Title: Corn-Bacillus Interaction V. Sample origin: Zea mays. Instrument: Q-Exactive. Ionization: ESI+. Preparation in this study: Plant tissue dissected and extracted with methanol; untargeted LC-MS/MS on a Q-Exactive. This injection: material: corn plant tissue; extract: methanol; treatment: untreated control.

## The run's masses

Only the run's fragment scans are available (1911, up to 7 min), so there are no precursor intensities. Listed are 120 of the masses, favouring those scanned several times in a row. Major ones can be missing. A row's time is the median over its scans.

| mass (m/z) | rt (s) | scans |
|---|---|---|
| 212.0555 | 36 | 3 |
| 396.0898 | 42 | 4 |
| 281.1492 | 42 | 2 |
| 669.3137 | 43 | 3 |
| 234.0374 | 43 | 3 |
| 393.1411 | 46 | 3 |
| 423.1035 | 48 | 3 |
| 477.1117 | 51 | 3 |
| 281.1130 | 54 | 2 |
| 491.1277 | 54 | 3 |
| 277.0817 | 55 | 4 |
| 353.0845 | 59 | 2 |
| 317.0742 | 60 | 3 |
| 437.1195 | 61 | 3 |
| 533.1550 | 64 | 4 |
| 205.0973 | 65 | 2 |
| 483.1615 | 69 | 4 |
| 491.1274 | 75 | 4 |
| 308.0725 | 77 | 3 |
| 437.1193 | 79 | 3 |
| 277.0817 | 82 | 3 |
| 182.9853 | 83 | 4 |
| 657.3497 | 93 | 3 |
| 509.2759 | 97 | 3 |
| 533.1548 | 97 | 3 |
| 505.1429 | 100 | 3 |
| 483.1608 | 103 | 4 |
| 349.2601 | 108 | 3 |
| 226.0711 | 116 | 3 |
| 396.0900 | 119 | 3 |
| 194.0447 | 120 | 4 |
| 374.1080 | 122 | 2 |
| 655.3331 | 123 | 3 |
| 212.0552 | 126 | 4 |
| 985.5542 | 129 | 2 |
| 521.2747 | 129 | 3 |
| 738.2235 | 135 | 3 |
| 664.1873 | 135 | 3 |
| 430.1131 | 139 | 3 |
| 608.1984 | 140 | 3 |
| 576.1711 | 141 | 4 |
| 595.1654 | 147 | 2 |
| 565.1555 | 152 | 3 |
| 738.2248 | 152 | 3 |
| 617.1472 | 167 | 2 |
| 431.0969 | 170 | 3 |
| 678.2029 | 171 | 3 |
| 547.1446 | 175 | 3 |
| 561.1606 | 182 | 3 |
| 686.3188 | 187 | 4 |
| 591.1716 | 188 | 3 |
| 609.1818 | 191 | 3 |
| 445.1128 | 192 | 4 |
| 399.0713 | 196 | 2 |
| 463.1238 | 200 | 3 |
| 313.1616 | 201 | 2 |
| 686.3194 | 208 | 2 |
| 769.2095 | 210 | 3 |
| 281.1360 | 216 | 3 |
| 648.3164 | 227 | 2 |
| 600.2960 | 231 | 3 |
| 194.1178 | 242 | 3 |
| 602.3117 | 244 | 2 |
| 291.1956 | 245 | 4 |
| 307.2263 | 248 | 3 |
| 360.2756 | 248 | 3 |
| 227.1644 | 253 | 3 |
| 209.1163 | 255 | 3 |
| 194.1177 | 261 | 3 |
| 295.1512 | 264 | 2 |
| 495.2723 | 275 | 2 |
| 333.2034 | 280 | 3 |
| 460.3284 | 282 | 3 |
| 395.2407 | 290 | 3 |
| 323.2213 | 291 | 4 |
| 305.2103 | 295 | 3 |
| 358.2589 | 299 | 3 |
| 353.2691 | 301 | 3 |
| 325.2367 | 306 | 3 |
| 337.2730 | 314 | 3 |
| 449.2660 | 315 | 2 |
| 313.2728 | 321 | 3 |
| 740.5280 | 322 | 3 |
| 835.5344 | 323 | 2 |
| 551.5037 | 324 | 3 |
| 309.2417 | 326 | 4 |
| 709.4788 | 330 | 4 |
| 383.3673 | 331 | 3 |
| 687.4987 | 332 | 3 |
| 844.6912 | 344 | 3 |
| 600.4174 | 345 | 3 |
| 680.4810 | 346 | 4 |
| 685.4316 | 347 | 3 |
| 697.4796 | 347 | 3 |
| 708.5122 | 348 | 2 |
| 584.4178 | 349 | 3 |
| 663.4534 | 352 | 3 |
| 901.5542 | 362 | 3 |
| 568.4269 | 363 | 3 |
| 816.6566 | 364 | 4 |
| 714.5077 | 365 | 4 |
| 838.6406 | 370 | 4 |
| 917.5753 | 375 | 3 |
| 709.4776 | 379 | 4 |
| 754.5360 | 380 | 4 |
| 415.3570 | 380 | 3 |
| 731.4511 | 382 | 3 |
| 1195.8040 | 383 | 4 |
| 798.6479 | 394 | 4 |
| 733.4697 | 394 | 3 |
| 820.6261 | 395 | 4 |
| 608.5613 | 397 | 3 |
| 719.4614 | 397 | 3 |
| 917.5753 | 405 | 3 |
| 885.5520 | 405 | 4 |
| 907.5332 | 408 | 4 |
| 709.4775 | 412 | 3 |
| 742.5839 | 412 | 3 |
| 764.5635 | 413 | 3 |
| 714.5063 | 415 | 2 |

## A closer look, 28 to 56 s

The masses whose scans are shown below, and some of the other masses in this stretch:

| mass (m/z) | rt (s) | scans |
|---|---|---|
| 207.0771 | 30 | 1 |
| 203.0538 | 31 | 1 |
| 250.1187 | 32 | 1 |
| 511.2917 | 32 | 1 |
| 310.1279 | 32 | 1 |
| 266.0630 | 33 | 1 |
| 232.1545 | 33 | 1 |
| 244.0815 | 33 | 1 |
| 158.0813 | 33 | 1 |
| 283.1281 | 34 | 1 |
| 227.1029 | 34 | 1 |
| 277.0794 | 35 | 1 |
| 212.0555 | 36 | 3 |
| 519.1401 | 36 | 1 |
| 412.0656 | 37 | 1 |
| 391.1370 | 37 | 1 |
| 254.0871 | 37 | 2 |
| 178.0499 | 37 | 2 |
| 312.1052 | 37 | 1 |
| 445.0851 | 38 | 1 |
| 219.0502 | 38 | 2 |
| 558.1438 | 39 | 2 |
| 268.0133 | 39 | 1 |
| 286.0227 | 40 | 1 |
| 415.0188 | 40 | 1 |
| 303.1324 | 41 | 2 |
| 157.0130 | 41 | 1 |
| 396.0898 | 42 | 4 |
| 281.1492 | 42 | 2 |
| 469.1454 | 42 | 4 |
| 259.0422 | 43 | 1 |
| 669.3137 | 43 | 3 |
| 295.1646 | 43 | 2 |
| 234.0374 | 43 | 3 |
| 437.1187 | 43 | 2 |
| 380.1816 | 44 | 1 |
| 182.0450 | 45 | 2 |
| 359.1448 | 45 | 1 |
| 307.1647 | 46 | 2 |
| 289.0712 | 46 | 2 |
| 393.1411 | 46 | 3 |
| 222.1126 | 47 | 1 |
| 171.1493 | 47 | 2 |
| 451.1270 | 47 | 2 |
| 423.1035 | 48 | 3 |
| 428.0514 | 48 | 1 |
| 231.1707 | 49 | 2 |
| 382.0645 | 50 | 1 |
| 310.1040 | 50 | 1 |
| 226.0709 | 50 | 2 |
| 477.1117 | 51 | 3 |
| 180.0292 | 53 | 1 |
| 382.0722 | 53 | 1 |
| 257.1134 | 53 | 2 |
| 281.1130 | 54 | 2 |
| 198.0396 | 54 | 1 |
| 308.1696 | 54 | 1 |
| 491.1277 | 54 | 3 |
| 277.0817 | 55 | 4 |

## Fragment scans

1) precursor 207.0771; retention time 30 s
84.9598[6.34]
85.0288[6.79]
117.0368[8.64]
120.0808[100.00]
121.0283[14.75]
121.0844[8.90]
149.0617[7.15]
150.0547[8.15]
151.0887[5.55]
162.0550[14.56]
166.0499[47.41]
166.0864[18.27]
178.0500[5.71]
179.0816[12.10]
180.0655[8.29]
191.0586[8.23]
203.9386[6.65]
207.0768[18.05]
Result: Best ion formula, uncertain: C10H11N2O3+. A better scan would help confirm this.
Peak formulas, by exact mass: 207.0768 precursor; 180.0655 C9H10NO3+; 179.0816 C9H11N2O2+; 178.0500 C9H8NO3+; 166.0499 C8H8NO3+; 162.0550 C9H8NO2+; 150.0547 C8H8NO2+; 121.0283 C7H5O2+; 120.0808 C8H10N+; 85.0288 C4H5O2+

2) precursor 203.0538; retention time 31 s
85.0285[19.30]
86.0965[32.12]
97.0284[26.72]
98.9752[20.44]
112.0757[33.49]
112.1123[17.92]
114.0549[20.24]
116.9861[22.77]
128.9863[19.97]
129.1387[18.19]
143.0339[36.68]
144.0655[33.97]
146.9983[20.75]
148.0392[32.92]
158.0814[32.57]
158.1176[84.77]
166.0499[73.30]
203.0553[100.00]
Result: Precursor loses C2H4O2 to 143.0339. Fragments with one fitting formula: 85.0285 C4H5O2+. No confident formula. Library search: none.

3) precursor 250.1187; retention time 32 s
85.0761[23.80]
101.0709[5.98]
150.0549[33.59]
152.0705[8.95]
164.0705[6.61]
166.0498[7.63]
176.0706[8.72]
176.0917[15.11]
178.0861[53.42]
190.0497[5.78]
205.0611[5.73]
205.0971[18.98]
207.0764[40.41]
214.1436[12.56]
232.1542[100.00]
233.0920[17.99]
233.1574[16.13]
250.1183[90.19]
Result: Likely formula C12H15N3O3 ([M+H]+, ion C12H16N3O3+).
Peak formulas, by exact mass: 250.1183 precursor; 233.0920 C12H13N2O3+; 207.0764 C10H11N2O3+; 205.0971 C11H13N2O2+; 205.0611 C10H9N2O3+; 190.0497 C10H8NO3+; 178.0861 C10H12NO2+; 176.0706 C10H10NO2+; 166.0498 C8H8NO3+; 164.0705 C9H10NO2+; 152.0705 C8H10NO2+; 150.0549 C8H8NO2+; 101.0709 C4H9N2O+; 85.0761 C4H9N2+

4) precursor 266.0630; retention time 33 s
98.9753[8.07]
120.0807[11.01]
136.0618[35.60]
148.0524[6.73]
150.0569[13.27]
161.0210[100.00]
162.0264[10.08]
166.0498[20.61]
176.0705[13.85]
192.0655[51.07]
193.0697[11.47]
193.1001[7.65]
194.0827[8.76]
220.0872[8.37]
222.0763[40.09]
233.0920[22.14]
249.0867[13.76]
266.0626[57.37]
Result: Best ion formula, uncertain: C10H13NNaO6+.
Peak formulas, by exact mass: 266.0626 precursor; 192.0655 C10H10NO3+; 166.0498 C8H8NO3+; 161.0210 C7H6NaO3+; 120.0807 C8H10N+

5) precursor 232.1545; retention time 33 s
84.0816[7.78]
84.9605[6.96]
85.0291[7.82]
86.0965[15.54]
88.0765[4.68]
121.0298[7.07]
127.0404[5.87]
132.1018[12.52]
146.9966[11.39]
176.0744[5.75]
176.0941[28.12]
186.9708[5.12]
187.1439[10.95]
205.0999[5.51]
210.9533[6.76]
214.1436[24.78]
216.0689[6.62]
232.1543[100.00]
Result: Composition C11H22NO4+; not identified further. A better scan would help confirm this.

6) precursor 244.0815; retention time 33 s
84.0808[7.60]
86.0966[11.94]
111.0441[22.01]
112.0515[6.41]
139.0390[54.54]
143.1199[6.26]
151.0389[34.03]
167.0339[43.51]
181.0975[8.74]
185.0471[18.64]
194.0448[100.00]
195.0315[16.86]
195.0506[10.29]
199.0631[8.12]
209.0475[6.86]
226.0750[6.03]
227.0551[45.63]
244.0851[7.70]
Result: Composition C10H14NO6+; not identified further.
Peak formulas, by exact mass: 227.0551 C10H11O6+; 194.0448 C9H8NO4+; 167.0339 C8H7O4+; 151.0389 C8H7O3+; 139.0390 C7H7O3+; 111.0441 C6H7O2+; 84.0808 C5H10N+

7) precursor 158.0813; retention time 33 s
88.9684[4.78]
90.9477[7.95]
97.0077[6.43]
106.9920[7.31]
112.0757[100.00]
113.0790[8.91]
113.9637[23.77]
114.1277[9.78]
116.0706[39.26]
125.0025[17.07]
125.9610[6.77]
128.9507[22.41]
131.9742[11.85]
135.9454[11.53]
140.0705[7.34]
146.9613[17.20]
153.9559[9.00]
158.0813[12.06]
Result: Tentatively N-acetylproline, CC(=O)N1CCCC1C(=O)O or a related isomer (C7H11NO3, [M+H]+).
Candidates for C7H11NO3 [M+H]+, with the chance of each: 0.48 N-acetylproline, CC(=O)N1CCCC1C(=O)O; 0.52 something else
Peak formulas, by exact mass: 158.0813 precursor; 140.0705 C7H10NO2+; 116.0706 C5H10NO2+; 112.0757 C6H10NO+

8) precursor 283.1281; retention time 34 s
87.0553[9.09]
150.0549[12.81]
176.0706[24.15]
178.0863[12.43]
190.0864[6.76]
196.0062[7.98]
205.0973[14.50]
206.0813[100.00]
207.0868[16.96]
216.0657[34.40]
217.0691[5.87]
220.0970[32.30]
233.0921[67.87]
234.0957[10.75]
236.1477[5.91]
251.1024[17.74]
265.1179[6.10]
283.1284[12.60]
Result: Likely formula C13H18N2O5 ([M+H]+, ion C13H19N2O5+).
Peak formulas, by exact mass: 283.1284 precursor; 265.1179 C13H17N2O4+; 251.1024 C12H15N2O4+; 233.0921 C12H13N2O3+; 220.0970 C12H14NO3+; 216.0657 C12H10NO3+; 206.0813 C11H12NO3+; 205.0973 C11H13N2O2+; 190.0864 C11H12NO2+; 178.0863 C10H12NO2+; 176.0706 C10H10NO2+; 150.0549 C8H8NO2+; 87.0553 C3H7N2O+

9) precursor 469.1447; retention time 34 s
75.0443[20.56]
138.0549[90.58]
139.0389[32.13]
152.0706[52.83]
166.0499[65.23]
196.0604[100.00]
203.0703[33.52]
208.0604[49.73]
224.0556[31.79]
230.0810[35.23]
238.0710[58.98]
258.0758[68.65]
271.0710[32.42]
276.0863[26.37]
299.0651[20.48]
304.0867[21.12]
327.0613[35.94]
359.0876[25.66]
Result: Ranked ion formulas (unconfirmed): C20H25N2O11+ 0.59. If right, neutral C20H24N2O11, [M+H]+. If C20H25N2O11+: assigned product ions: 359.0876 C17H15N2O7+, 304.0867 C8H18NO11+, 276.0863 C14H14NO5+, 271.0710 C14H11N2O4+, 258.0758 C14H12NO4+, 238.0710 C11H12NO5+, 230.0810 C13H12NO3+, 224.0556 C10H10NO5+, 208.0604 C10H10NO4+, 203.0703 C12H11O3+, 196.0604 C9H10NO4+, 166.0499 C8H8NO3+, 152.0706 C8H10NO2+, 139.0389 C7H7O3+, 138.0549 C7H8NO2+, 75.0443 C3H7O2+. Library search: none.

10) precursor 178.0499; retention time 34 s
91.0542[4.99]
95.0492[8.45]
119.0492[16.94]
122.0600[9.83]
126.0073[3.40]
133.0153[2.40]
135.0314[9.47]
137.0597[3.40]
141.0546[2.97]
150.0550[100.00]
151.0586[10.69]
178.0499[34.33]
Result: Likely formula C9H7NO3 ([M+H]+, ion C9H8NO3+).
Candidates for C9H7NO3 [M+H]+, with the chance of each: 0.18 5-Methoxyisatin, COc1ccc2c(c1)C(=O)C(=O)N2; 0.82 something else
Peak formulas, by exact mass: 178.0499 precursor; 150.0550 C8H8NO2+; 122.0600 C7H8NO+; 119.0492 C8H7O+; 95.0492 C6H7O+; 91.0542 C7H7+

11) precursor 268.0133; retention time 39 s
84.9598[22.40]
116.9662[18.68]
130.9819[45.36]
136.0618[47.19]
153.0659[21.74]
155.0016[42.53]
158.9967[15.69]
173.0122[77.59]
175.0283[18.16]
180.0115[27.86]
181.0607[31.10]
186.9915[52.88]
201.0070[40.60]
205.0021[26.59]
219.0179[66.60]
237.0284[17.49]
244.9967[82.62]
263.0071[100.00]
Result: Reads as calcium adduct ion (CaC10H9N2O3Na+).

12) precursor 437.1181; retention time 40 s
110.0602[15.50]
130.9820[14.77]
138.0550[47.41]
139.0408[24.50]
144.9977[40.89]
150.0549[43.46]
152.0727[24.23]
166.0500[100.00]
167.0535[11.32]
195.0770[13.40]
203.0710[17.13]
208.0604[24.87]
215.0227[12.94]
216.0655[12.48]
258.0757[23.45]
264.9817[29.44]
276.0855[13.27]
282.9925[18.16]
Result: Fragments with one fitting formula: 138.0550 C7H8NO2+, 110.0602 C6H8NO+. No confident formula. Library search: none.

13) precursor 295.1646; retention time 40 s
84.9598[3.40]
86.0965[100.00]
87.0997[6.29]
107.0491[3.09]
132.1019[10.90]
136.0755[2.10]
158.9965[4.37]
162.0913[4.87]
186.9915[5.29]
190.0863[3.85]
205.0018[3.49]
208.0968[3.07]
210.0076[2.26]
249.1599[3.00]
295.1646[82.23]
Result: [M+H]+ of C15H22N2O4; probably H-Leu-Tyr-OH, CC(C)CC(N)C(=O)NC(Cc1ccc(O)cc1)C(=O)O or a near isomer. Likely class: Carboxylic acids and derivatives. A better scan would help confirm this.
Candidates for C15H22N2O4 [M+H]+, with the chance of each: 0.17 H-Leu-Tyr-OH, CC(C)CC(N)C(=O)NC(Cc1ccc(O)cc1)C(=O)O; 0.11 Ile-Tyr, CCC(C)C(N)C(=O)NC(Cc1ccc(O)cc1)C(=O)O; 0.72 something else
Peak formulas, by exact mass: 295.1646 precursor; 162.0913 C10H12NO+; 132.1019 C6H14NO2+; 86.0965 C5H12N+

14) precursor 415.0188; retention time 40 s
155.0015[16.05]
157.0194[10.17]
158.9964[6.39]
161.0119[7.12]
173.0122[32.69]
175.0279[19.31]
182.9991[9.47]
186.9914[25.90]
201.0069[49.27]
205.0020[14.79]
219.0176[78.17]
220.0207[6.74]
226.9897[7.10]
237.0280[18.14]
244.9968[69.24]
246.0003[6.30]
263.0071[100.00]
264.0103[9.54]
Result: Reads as metal adduct ion.

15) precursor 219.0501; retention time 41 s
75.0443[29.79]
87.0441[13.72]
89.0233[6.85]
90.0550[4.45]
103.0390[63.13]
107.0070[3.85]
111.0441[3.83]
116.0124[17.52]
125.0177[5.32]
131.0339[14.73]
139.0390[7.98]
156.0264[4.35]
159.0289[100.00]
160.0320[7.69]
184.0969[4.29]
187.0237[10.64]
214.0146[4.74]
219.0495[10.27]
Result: Likely formula C8H10O7 ([M+H]+, ion C8H11O7+).
Peak formulas, by exact mass: 219.0495 precursor; 187.0237 C7H7O6+; 159.0289 C6H7O5+; 139.0390 C7H7O3+; 131.0339 C5H7O4+; 103.0390 C4H7O3+; 89.0233 C3H5O3+; 87.0441 C4H7O2+; 75.0443 C3H7O2+

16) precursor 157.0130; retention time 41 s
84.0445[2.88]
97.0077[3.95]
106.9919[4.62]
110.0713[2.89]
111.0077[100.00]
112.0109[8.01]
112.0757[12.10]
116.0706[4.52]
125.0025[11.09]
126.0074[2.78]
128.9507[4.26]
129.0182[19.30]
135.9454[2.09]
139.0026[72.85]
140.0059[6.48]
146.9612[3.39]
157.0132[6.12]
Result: Composition C6H5O5+; not identified further. A better scan would help confirm this.
Peak formulas, by exact mass: 157.0132 precursor; 129.0182 C5H5O4+; 111.0077 C5H3O3+

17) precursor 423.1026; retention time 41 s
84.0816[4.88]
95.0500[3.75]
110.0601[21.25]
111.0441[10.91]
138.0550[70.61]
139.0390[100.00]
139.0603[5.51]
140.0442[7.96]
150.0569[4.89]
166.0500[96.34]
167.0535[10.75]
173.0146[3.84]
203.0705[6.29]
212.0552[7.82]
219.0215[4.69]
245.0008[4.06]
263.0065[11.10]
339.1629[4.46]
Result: [2M+H]+ of C9H9NO5; best candidate, uncertain: DIMBOA, COc1ccc2c(c1)OC(O)C(=O)N2O. Another ion of the same compound would help confirm this.
Peak formulas, by exact mass: 212.0552 C9H10NO5+; 203.0705 C12H11O3+; 166.0500 C8H8NO3+; 139.0390 C7H7O3+; 138.0550 C7H8NO2+; 111.0441 C6H7O2+; 110.0601 C6H8NO+; 84.0816 C5H10N+

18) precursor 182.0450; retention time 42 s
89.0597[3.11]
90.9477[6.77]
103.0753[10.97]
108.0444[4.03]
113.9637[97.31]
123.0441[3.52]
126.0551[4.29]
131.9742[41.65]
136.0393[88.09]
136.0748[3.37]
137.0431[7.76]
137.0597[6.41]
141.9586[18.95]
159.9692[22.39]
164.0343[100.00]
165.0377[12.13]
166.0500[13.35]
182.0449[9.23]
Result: [M+H]+ of C8H7NO4; probably DIBOA, O=C1C(O)Oc2ccccc2N1O or a near isomer. Much of the strong signal is not assigned to this ion.

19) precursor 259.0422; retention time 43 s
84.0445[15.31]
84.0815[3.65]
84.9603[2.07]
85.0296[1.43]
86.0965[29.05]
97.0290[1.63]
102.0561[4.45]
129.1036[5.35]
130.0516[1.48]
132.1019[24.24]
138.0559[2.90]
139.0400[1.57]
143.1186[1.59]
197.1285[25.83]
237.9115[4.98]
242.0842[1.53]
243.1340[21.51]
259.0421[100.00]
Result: Fragments with one fitting formula: 97.0290 C5H5O2+, 84.0445 C4H6NO+. No confident formula. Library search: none.

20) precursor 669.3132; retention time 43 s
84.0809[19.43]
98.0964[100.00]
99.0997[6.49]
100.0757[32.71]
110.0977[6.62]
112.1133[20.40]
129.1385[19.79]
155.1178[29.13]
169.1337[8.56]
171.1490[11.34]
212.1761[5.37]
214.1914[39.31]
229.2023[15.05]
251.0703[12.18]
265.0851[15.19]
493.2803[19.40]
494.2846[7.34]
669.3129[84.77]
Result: Likely formula C34H44N4O10 ([M+H]+, ion C34H45N4O10+).
Peak formulas, by exact mass: 669.3129 precursor; 493.2803 C28H37N4O4+; 265.0851 C17H13O3+; 251.0703 C16H11O3+; 229.2023 C11H25N4O+; 214.1914 C11H24N3O+; 212.1761 C11H22N3O+; 171.1490 C9H19N2O+; 169.1337 C9H17N2O+; 155.1178 C8H15N2O+; 129.1385 C7H17N2+; 100.0757 C5H10NO+; 98.0964 C6H12N+; 84.0809 C5H10N+

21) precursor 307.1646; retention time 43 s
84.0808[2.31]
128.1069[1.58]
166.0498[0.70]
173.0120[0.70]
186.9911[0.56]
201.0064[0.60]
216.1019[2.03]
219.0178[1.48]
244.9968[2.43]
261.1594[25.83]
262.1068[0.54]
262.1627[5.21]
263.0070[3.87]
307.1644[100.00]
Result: Best ion formula, uncertain: C16H23N2O4+. A better scan would help confirm this.
Peak formulas, by exact mass: 307.1644 precursor; 261.1594 C15H21N2O2+; 216.1019 C13H14NO2+; 128.1069 C7H14NO+; 84.0808 C5H10N+

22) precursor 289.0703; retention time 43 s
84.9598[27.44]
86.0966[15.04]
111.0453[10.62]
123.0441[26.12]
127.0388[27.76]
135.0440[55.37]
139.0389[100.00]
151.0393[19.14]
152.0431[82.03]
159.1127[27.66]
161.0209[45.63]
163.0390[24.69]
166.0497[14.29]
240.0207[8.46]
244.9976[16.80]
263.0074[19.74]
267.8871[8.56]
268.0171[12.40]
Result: Fragments with one fitting formula: 123.0441 C7H7O2+, 86.0966 C5H12N+. No confident formula. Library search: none.

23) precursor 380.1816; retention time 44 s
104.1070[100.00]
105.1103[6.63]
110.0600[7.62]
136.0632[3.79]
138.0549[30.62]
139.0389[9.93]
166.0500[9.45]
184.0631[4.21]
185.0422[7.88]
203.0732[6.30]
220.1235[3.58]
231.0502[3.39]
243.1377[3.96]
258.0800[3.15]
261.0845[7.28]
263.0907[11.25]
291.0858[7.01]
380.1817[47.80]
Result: Fragments with one fitting formula: 138.0549 C7H8NO2+, 104.1070 C5H14NO+. Ranked ion formulas (unconfirmed): C18H26N3O6+ 0.22. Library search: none.

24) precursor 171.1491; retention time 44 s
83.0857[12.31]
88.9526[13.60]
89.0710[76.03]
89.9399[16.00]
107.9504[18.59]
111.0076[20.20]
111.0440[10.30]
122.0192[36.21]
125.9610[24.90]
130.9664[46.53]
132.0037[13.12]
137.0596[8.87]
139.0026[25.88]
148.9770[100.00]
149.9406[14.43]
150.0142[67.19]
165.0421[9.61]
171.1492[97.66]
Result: Best ion formula, uncertain: C9H19N2O+. The call may need more than this one scan. Much of the strong signal is not assigned to this ion.

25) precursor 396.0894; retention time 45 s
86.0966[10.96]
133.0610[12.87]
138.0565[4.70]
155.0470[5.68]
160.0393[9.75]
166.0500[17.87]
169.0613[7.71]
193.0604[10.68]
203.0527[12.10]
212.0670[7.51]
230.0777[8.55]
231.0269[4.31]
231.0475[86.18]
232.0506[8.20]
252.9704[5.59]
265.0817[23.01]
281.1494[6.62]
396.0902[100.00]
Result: [M+Na]+ of C15H19NO10; probably DIMBOA + O-Hex, COc1ccc2c(c1)OC(OC1OC(CO)C(O)C(O)C1O)C(=O)N2O or a near isomer. A better scan would help confirm this.
Peak formulas, by exact mass: 396.0902 precursor; 231.0475 C7H12NaO7+; 231.0269 C10H8NaO5+; 230.0777 C11H13NNaO3+; 212.0670 C11H11NNaO2+; 203.0527 C6H12NaO6+; 166.0500 C8H8NO3+; 160.0393 C9H6NO2+; 155.0470 C9H8NaO+; 86.0966 C5H12N+

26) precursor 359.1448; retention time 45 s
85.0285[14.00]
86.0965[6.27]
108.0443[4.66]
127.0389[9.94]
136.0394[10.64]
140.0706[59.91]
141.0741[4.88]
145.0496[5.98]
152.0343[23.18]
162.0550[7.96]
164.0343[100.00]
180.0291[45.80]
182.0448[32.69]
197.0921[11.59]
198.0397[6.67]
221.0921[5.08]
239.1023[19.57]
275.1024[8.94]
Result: Best ion formula, uncertain: C15H23N2O8+.
Peak formulas, by exact mass: 275.1024 C14H15N2O4+; 239.1023 C11H15N2O4+; 221.0921 C11H13N2O3+; 198.0397 C8H8NO5+; 197.0921 C9H13N2O3+; 182.0448 C8H8NO4+; 180.0291 C8H6NO4+; 164.0343 C8H6NO3+; 162.0550 C9H8NO2+; 152.0343 C7H6NO3+; 145.0496 C6H9O4+; 140.0706 C7H10NO2+; 136.0394 C7H6NO2+; 127.0389 C6H7O3+; 108.0443 C6H6NO+; 86.0965 C5H12N+; 85.0285 C4H5O2+

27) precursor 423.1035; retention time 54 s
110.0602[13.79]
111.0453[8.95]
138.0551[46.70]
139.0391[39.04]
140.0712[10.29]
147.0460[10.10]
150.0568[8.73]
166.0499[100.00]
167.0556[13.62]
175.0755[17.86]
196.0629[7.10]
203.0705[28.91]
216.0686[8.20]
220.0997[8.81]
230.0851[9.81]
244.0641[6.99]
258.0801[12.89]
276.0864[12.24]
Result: [2M+H]+ of C9H9NO5; best candidate, uncertain: DIMBOA, COc1ccc2c(c1)OC(O)C(=O)N2O. Another ion of the same compound would help confirm this.
Peak formulas, by exact mass: 276.0864 C14H14NO5+; 258.0801 C17H10N2O+•; 203.0705 C12H11O3+; 175.0755 C11H11O2+; 166.0499 C8H8NO3+; 140.0712 C7H10NO2+; 139.0391 C7H7O3+; 138.0551 C7H8NO2+; 110.0602 C6H8NO+

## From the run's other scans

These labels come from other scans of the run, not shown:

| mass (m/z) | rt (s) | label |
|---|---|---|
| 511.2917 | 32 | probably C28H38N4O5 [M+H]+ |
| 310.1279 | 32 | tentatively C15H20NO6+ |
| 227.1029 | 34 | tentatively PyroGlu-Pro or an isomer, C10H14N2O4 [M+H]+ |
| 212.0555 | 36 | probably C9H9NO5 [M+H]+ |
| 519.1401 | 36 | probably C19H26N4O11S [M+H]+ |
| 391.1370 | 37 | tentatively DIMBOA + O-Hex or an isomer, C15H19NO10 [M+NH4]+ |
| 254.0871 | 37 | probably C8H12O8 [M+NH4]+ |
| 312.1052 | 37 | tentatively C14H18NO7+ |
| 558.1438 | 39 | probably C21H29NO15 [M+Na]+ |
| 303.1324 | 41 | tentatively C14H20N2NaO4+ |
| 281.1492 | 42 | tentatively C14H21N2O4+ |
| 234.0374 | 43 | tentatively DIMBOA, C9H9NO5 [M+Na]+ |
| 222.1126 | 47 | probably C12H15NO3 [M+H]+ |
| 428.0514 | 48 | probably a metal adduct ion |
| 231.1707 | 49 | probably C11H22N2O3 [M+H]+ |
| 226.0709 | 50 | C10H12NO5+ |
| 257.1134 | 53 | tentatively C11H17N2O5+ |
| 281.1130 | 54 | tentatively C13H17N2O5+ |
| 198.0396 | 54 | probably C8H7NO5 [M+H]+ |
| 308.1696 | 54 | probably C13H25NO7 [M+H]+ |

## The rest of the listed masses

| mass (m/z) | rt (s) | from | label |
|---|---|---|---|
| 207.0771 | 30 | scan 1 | tentatively C10H11N2O3+ |
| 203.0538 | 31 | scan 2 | unknown |
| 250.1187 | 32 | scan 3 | probably C12H15N3O3 [M+H]+ |
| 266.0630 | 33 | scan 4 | tentatively C10H13NNaO6+ |
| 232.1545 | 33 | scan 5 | probably C11H22NO4+ |
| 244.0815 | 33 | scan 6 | C10H14NO6+ |
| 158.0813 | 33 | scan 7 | tentatively N-acetylproline or an isomer, C7H11NO3 [M+H]+ |
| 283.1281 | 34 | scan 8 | probably C13H18N2O5 [M+H]+ |
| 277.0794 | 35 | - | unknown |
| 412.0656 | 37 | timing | probably [M+K]+ of the molecule that gives 391.1370 (tentatively DIMBOA + O-Hex or an isomer) |
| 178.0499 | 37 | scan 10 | probably C9H7NO3 [M+H]+ |
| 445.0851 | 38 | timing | probably [2M+Na]+ of the molecule that gives 212.0555 (C9H9NO5) |
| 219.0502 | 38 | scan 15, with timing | probably [M+H-H2O]+ of the molecule that gives 254.0871 (C8H12O8) |
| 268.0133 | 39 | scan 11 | probably a calcium adduct ion |
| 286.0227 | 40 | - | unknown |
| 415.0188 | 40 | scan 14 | probably a metal adduct ion |
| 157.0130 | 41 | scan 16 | probably C6H5O5+ |
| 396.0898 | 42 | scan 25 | likely DIMBOA + O-Hex or an isomer, C15H19NO10 [M+Na]+ |
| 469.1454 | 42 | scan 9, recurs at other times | unknown (perhaps background, or a peak's tail) |
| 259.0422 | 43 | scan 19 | unknown |
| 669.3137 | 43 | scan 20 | probably C34H44N4O10 [M+H]+ |
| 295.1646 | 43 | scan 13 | likely H-Leu-Tyr-OH or an isomer, C15H22N2O4 [M+H]+ |
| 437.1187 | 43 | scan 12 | unknown |
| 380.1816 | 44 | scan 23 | unknown |
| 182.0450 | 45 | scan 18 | likely DIBOA or an isomer, C8H7NO4 [M+H]+ (the spectrum may be mixed) |
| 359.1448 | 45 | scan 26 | tentatively C15H23N2O8+ |
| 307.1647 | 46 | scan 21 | tentatively C16H23N2O4+ |
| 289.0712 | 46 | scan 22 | unknown |
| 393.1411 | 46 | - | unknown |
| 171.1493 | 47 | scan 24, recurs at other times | tentatively C9H19N2O+ (the spectrum may be mixed) (perhaps background, or a peak's tail) |
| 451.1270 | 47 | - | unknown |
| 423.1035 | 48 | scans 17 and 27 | tentatively DIMBOA, C9H9NO5 [2M+H]+ |
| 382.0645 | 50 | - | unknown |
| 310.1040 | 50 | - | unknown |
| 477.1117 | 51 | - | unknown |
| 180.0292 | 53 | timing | probably [M+H-H2O]+ of the molecule that gives 198.0396 (C8H7NO5) |
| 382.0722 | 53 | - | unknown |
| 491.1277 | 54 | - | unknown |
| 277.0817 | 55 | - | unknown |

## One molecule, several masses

- At 36 s, 2 masses probably come from one molecule, C9H9NO5: 212.0555 [M+H]+ and 445.0851 [2M+Na]+.
- At 37 s, 2 masses probably come from one molecule, tentatively DIMBOA + O-Hex or an isomer (C15H19NO10): 391.1370 [M+NH4]+ and 412.0656 [M+K]+.
- At 37 s, 2 masses probably come from one molecule, C8H12O8: 254.0871 [M+NH4]+ and 219.0502 [M+H-H2O]+.
- At 54 s, 2 masses probably come from one molecule, C8H7NO5: 198.0396 [M+H]+ and 180.0292 [M+H-H2O]+.